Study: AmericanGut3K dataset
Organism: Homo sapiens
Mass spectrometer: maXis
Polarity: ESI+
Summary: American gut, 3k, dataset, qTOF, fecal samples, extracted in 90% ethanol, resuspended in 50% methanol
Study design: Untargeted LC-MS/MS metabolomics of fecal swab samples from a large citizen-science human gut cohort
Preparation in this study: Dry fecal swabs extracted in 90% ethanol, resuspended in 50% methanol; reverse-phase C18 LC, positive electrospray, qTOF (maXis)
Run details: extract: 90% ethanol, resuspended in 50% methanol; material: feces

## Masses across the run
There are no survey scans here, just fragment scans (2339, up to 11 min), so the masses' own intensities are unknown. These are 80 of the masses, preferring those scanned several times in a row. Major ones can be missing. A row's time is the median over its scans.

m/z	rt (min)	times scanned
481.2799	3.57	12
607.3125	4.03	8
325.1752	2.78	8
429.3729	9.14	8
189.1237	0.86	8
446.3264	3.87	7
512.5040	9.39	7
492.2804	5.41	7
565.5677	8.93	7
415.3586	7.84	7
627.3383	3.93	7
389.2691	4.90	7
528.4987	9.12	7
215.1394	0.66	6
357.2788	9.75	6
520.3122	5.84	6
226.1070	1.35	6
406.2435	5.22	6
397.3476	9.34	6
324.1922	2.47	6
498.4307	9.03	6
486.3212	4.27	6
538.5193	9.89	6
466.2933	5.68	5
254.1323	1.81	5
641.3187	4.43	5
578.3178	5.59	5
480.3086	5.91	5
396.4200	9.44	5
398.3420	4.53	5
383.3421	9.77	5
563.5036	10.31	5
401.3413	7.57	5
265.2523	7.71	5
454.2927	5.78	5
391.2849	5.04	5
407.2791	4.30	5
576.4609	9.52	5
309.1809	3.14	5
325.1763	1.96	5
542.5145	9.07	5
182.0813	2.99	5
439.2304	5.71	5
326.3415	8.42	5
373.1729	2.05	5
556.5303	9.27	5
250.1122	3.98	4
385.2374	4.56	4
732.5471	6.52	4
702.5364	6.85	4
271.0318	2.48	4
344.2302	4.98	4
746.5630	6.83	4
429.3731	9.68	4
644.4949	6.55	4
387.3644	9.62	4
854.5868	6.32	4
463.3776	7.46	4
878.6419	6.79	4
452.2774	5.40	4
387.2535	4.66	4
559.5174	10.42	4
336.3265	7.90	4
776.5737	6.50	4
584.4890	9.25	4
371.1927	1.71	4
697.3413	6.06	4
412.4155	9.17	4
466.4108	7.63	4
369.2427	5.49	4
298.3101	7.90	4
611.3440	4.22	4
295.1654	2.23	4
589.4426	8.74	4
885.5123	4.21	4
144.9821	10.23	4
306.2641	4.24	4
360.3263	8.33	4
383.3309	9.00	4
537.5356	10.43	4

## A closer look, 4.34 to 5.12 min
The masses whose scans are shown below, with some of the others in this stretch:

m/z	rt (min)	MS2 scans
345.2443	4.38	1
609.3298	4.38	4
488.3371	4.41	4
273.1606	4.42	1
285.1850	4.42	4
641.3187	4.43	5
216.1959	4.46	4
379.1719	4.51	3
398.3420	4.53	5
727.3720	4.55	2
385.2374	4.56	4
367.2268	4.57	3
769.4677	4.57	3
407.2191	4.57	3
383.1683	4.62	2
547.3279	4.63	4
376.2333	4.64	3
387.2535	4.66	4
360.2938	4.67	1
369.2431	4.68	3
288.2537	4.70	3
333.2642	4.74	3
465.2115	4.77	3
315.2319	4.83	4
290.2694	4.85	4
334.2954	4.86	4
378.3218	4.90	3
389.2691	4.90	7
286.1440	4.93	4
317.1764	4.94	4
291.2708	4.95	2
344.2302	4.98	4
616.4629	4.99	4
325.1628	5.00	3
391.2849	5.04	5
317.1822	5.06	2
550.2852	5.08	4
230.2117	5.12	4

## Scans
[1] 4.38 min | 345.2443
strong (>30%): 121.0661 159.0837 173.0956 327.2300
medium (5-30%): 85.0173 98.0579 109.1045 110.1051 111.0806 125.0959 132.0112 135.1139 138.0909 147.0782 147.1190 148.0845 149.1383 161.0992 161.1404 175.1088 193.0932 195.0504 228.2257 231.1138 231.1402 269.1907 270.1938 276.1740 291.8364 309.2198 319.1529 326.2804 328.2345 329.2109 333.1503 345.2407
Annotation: Small ions: 161.1404 C6H17N4O+, 111.0806 C7H11O+. No confident formula. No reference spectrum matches.

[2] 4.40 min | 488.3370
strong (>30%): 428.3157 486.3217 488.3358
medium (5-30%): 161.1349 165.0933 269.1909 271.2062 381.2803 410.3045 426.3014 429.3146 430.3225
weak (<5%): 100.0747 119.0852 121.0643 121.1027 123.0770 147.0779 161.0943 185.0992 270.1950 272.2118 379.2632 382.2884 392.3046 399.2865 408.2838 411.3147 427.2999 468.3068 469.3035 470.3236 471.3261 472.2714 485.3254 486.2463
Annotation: Best ion formula, uncertain: C29H46NO5+. (p = 0.86).
Annotated peaks: m/z 488.3358 C29H46NO5+ precursor; m/z 428.3157 C27H42NO3+ (C2H4O2 lost); m/z 426.3014 C27H40NO3+ (C2H6O2 lost); m/z 410.3045 C27H40NO2+ (C2H6O3 lost); m/z 381.2803 C26H37O2+ (C3H9NO3 lost); m/z 379.2632 C26H35O2+; m/z 271.2062 C19H27O+; m/z 269.1909 C19H25O+; m/z 121.0643 C8H9O+; m/z 119.0852 C9H11+

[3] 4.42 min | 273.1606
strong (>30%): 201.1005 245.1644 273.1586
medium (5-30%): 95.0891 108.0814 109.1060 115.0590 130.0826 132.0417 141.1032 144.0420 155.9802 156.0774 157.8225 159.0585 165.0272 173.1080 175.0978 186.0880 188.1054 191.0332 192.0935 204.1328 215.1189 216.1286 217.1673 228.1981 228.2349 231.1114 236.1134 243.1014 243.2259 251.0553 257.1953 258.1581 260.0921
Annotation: Small ions: 173.1080 C11H13N2+, 108.0814 C7H10N+. No confident formula. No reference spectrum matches.

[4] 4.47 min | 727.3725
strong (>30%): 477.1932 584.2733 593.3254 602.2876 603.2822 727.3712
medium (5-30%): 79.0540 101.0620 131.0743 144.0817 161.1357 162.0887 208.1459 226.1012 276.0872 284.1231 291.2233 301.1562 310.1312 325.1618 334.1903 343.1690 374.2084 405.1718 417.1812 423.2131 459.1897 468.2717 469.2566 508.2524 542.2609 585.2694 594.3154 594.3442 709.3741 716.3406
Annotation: C39H48FN8O5+ fits the precursor's mass; [M+H]+ of C39H47FN8O5. Structure not assigned.
Annotated peaks: m/z 727.3712 C39H48FN8O5+ precursor; m/z 603.2822 C31H36FN8O4+ (C8H12O lost); m/z 602.2876 C32H37FN7O4+ (C7H11NO lost); m/z 585.2694 C31H35N7O5+•; m/z 542.2609 C36H33FN3O+; m/z 508.2524 C31H31FN5O+; m/z 325.1618 C13H21N6O4+; m/z 291.2233 C18H28FN2+; m/z 226.1012 C12H15FO3+•; m/z 208.1459 C8H19FN3O2+; m/z 79.0540 C6H7+

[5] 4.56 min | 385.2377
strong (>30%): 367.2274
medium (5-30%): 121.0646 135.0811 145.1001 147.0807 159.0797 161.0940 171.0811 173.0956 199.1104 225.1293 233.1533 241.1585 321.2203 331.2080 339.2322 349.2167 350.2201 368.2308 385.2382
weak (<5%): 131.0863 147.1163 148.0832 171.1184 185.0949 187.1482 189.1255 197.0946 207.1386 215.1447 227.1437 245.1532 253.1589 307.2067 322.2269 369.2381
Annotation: The ion is C24H33O4+. (p = 1.00).
Annotated peaks: m/z 385.2382 C24H33O4+ precursor; m/z 367.2274 C24H31O3+ (H2O lost); m/z 349.2167 C24H29O2+ (2 H2O lost); m/z 339.2322 C23H31O2+ (CH2O2 lost); m/z 321.2203 C23H29O+ (CH2O2 + H2O lost); m/z 241.1585 C17H21O+ (C7H12O3 lost); m/z 233.1533 C15H21O2+ (C9H12O2 lost); m/z 227.1437 C16H19O+ (C8H14O3 lost); m/z 187.1482 C14H19+ (C10H14O4 lost); m/z 173.0956 C12H13O+; m/z 171.0811 C12H11O+; m/z 159.0797 C11H11O+; m/z 147.0807 C10H11O+; m/z 135.0811 C9H11O+; m/z 121.0646 C8H9O+

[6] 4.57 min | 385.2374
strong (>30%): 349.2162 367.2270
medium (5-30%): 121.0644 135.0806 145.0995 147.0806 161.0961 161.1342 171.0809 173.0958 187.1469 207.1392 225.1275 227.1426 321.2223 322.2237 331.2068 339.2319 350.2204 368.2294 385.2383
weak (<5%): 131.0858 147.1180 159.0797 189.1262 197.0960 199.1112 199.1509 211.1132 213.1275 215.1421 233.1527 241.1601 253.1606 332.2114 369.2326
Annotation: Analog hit: 3-alpha-7-beta-12-keto | CC(CCC(=O)O)C1CCC2C3C(O)CC4CC(O)CCC4(C)C3CC(=O)C12C | [M+H-2H2O]+ | delta +13.9793 | +O -H2. Ion formula C24H33O4+. The scaffold is a hypothesis.
Annotated peaks: m/z 385.2383 C24H33O4+ precursor; m/z 367.2270 C24H31O3+ (H2O lost); m/z 349.2162 C24H29O2+ (2 H2O lost); m/z 339.2319 C23H31O2+ (CH2O2 lost); m/z 331.2068 C24H27O+ (3 H2O lost); m/z 321.2223 C23H29O+ (CH2O2 + H2O lost); m/z 227.1426 C16H19O+ (C8H14O3 lost); m/z 225.1275 C16H17O+ (C8H16O3 lost); m/z 213.1275 C15H17O+ (C9H16O3 lost); m/z 199.1112 C14H15O+ (C10H18O3 lost); m/z 197.0960 C14H13O+ (C10H20O3 lost); m/z 173.0958 C12H13O+; m/z 171.0809 C12H11O+; m/z 161.0961 C11H13O+; m/z 159.0797 C11H11O+; m/z 147.1180 C11H15+; m/z 147.0806 C10H11O+; m/z 135.0806 C9H11O+; m/z 131.0858 C10H11+; m/z 121.0644 C8H9O+

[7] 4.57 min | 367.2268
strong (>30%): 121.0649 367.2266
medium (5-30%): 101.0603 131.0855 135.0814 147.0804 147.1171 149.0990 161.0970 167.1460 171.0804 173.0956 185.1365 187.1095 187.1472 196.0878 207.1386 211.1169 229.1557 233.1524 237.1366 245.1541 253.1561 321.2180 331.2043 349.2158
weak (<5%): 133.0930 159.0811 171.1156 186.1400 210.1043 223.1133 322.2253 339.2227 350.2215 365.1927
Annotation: The ion is C24H31O3+. (p = 1.00). Class: Steroids and steroid derivatives.
Annotated peaks: m/z 367.2266 C24H31O3+ precursor; m/z 349.2158 C24H29O2+ (H2O lost); m/z 245.1541 C16H21O2+ (C8H10O lost); m/z 210.1043 C15H14O+•; m/z 207.1386 C13H19O2+ (C11H12O lost); m/z 196.0878 C14H12O+•; m/z 186.1400 C14H18+•; m/z 173.0956 C12H13O+ (C12H18O2 lost); m/z 171.0804 C12H11O+ (C12H20O2 lost); m/z 161.0970 C11H13O+; m/z 159.0811 C11H11O+; m/z 147.1171 C11H15+; m/z 147.0804 C10H11O+; m/z 135.0814 C9H11O+; m/z 131.0855 C10H11+; m/z 121.0649 C8H9O+; m/z 101.0603 C5H9O2+

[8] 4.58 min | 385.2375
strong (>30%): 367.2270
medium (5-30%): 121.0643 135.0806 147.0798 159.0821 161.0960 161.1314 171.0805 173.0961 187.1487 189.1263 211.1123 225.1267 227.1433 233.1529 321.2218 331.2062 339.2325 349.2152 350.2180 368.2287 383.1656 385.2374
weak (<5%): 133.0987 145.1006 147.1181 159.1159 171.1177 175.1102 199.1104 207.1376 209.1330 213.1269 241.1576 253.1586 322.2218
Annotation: The ion is C24H33O4+. (p = 1.00).
Annotated peaks: m/z 385.2374 C24H33O4+ precursor; m/z 367.2270 C24H31O3+ (H2O lost); m/z 349.2152 C24H29O2+ (2 H2O lost); m/z 339.2325 C23H31O2+ (CH2O2 lost); m/z 331.2062 C24H27O+ (3 H2O lost); m/z 321.2218 C23H29O+ (CH2O2 + H2O lost); m/z 253.1586 C18H21O+ (C6H12O3 lost); m/z 233.1529 C15H21O2+ (C9H12O2 lost); m/z 227.1433 C16H19O+ (C8H14O3 lost); m/z 225.1267 C16H17O+ (C8H16O3 lost); m/z 211.1123 C15H15O+ (C9H18O3 lost); m/z 187.1487 C14H19+ (C10H14O4 lost); m/z 173.0961 C12H13O+; m/z 171.1177 C13H15+; m/z 171.0805 C12H11O+; m/z 161.0960 C11H13O+; m/z 147.0798 C10H11O+; m/z 145.1006 C11H13+; m/z 135.0806 C9H11O+; m/z 121.0643 C8H9O+

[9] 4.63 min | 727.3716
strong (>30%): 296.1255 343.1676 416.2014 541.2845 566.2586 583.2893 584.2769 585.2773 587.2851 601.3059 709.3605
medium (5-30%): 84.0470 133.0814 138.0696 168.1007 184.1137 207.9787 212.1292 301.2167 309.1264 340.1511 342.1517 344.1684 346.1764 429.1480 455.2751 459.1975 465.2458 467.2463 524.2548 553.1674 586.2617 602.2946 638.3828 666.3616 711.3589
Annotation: Formula only (level 4): C39H47FN8O5, [M+H]+.
Annotated peaks: m/z 709.3605 C39H46FN8O4+ (H2O lost); m/z 666.3616 C37H46N8O4+•; m/z 638.3828 C37H48N7O3+ (C2FNO2 lost); m/z 602.2946 C37H37FN5O2+; m/z 587.2851 C31H37N7O5+•; m/z 586.2617 C36H33FN5O2+; m/z 584.2769 C32H35FN7O3+ (C7H13NO2 lost); m/z 344.1684 C12H22N7O5+; m/z 184.1137 C10H15FNO+

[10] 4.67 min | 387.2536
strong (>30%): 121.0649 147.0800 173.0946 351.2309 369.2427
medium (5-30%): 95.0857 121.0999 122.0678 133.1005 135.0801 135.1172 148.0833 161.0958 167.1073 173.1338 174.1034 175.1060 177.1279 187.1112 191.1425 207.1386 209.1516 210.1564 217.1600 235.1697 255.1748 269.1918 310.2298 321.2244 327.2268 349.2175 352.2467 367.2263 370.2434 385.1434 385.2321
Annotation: C24H35O4+; most likely C24H34O4 as [M+H]+. No structure assigned. (p = 0.96). Class: Steroids and steroid derivatives.
Annotated peaks: m/z 369.2427 C24H33O3+ (H2O lost); m/z 351.2309 C24H31O2+ (2 H2O lost); m/z 255.1748 C18H23O+ (C6H12O3 lost); m/z 235.1697 C15H23O2+ (C9H12O2 lost); m/z 207.1386 C13H19O2+ (C11H16O2 lost); m/z 191.1425 C13H19O+ (C11H16O3 lost); m/z 187.1112 C13H15O+; m/z 177.1279 C12H17O+; m/z 174.1034 C12H14O+•; m/z 167.1073 C10H15O2+; m/z 161.0958 C11H13O+; m/z 147.0800 C10H11O+; m/z 135.1172 C10H15+; m/z 135.0801 C9H11O+; m/z 133.1005 C10H13+; m/z 121.0649 C8H9O+; m/z 95.0857 C7H11+
Structure candidates for C24H34O4 [M+H]+, most likely first: CC12C=CC(=O)C=C1CCC1C2CCC2(C)C(C(CO)CCC(=O)O)CCC12 (0.10); 12alpha-Hydroxy-3-oxochola-1,4-dien-24-oic Acid, CC(CCC(=O)O)C1CCC2C3CCC4=CC(=O)C=CC4(C)C3CC(O)C12C (0.04); something else (0.86)

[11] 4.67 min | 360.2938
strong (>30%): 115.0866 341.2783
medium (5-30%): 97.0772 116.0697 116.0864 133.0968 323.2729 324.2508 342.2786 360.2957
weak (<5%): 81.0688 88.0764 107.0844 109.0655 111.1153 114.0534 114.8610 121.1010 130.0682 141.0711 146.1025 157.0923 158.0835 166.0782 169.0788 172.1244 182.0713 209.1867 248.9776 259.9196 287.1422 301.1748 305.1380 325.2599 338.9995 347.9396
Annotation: Small ions: 133.0968 C5H13N2O2+, 115.0866 C5H11N2O+. No confident formula. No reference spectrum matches.

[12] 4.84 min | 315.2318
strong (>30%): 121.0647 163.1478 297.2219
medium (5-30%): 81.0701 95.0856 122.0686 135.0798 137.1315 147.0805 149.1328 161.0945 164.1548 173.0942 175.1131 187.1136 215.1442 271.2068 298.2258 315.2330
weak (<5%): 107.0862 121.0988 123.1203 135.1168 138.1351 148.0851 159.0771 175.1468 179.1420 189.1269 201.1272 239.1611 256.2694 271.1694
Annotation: C21H31O2+; most likely C21H30O2 as [M+H]+. No structure assigned. (p = 0.98). Class: Steroids and steroid derivatives.
Annotated peaks: m/z 315.2330 C21H31O2+ precursor; m/z 297.2219 C21H29O+ (H2O lost); m/z 271.2068 C19H27O+ (C2H4O lost); m/z 215.1442 C15H19O+ (C6H12O lost); m/z 163.1478 C12H19+ (C9H12O2 lost); m/z 149.1328 C11H17+ (C10H14O2 lost); m/z 147.0805 C10H11O+ (C11H20O lost); m/z 135.0798 C9H11O+ (C12H20O lost); m/z 121.0647 C8H9O+ (C13H22O lost); m/z 107.0862 C8H11+; m/z 95.0856 C7H11+; m/z 81.0701 C6H9+
Structure candidates for C21H30O2 [M+H]+, most likely first: CC(O)C1CCC2C3CCC4=CC(=O)C=CC4(C)C3CCC12C (in silico) (0.11); CCC1(O)CCC2C3CCC4=CC(=O)C=CC4(C)C3CCC21C (0.06); something else (0.83)

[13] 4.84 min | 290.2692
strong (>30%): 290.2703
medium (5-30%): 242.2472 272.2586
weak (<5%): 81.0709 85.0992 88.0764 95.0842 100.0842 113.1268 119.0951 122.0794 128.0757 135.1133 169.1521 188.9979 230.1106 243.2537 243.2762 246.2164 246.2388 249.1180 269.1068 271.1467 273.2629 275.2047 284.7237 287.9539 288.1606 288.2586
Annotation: The ion is C16H36NO3+. (p = 0.97).
Annotated peaks: m/z 290.2703 C16H36NO3+ precursor; m/z 272.2586 C16H34NO2+ (H2O lost); m/z 242.2472 C15H32NO+ (CH4O2 lost); m/z 88.0764 C4H10NO+; m/z 81.0709 C6H9+

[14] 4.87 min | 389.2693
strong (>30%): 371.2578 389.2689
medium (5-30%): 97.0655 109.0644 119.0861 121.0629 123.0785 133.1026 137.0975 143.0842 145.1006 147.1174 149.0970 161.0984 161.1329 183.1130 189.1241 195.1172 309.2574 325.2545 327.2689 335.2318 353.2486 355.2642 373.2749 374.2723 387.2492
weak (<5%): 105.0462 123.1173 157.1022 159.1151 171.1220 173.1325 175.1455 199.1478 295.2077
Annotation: The ion is C24H37O4+. (p = 1.00). Class: Steroids and steroid derivatives.
Annotated peaks: m/z 389.2689 C24H37O4+ precursor; m/z 371.2578 C24H35O3+ (H2O lost); m/z 353.2486 C24H33O2+ (2 H2O lost); m/z 327.2689 C23H35O+ (CH2O3 lost); m/z 309.2574 C23H33+ (CH4O4 lost); m/z 199.1478 C15H19+ (C9H18O4 lost); m/z 195.1172 C15H15+; m/z 173.1325 C13H17+; m/z 161.1329 C12H17+; m/z 157.1022 C12H13+; m/z 149.0970 C10H13O+; m/z 147.1174 C11H15+; m/z 145.1006 C11H13+; m/z 123.1173 C9H15+; m/z 119.0861 C9H11+; m/z 109.0644 C7H9O+; m/z 97.0655 C6H9O+

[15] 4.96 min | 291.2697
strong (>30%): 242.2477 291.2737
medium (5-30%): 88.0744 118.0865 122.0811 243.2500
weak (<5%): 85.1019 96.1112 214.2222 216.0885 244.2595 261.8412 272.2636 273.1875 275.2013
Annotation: No confident formula. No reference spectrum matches.

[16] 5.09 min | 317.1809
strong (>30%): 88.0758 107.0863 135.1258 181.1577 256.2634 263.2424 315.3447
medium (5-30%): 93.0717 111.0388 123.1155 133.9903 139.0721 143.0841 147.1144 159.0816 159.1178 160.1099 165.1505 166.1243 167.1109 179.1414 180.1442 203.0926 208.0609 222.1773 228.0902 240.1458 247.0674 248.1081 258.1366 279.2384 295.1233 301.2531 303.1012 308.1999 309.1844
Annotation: Small ions: 107.0863 C8H11+, 88.0758 C4H10NO+. No confident formula. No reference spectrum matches.

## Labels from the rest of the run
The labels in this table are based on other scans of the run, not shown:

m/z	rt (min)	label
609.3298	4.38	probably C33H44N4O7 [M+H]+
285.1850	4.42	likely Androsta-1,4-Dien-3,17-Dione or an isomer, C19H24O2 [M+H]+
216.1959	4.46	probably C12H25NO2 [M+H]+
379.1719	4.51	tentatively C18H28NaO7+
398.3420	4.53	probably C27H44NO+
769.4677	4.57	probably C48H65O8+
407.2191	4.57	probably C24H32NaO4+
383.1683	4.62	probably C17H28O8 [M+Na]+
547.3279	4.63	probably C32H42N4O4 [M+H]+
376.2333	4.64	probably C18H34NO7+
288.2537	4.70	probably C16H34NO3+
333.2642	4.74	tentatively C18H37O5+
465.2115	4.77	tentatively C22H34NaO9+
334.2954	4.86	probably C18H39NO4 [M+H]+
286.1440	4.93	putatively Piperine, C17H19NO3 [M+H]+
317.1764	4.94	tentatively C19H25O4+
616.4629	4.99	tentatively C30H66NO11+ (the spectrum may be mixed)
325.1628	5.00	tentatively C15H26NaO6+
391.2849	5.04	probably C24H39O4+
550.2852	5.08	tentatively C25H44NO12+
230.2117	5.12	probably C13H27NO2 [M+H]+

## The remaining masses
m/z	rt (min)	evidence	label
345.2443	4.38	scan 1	unknown
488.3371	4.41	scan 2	tentatively C29H46NO5+
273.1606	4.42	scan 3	unknown
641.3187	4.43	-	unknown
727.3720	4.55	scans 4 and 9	probably C39H47FN8O5 [M+H]+
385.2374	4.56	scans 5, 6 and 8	C24H33O4+
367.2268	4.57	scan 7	C24H31O3+
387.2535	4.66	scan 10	probably C24H34O4 [M+H]+
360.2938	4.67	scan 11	unknown
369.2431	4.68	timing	probably [M+H-H2O]+ of the molecule that gives 387.2535 (C24H34O4)
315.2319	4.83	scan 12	probably C21H30O2 [M+H]+
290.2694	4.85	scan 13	C16H36NO3+
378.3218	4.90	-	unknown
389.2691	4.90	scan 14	C24H37O4+
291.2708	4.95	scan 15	unknown
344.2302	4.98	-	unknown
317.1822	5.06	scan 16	unknown

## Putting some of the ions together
- At 4.66 min, 2 masses probably come from one molecule, C24H34O4: 387.2535 [M+H]+ and 369.2431 [M+H-H2O]+.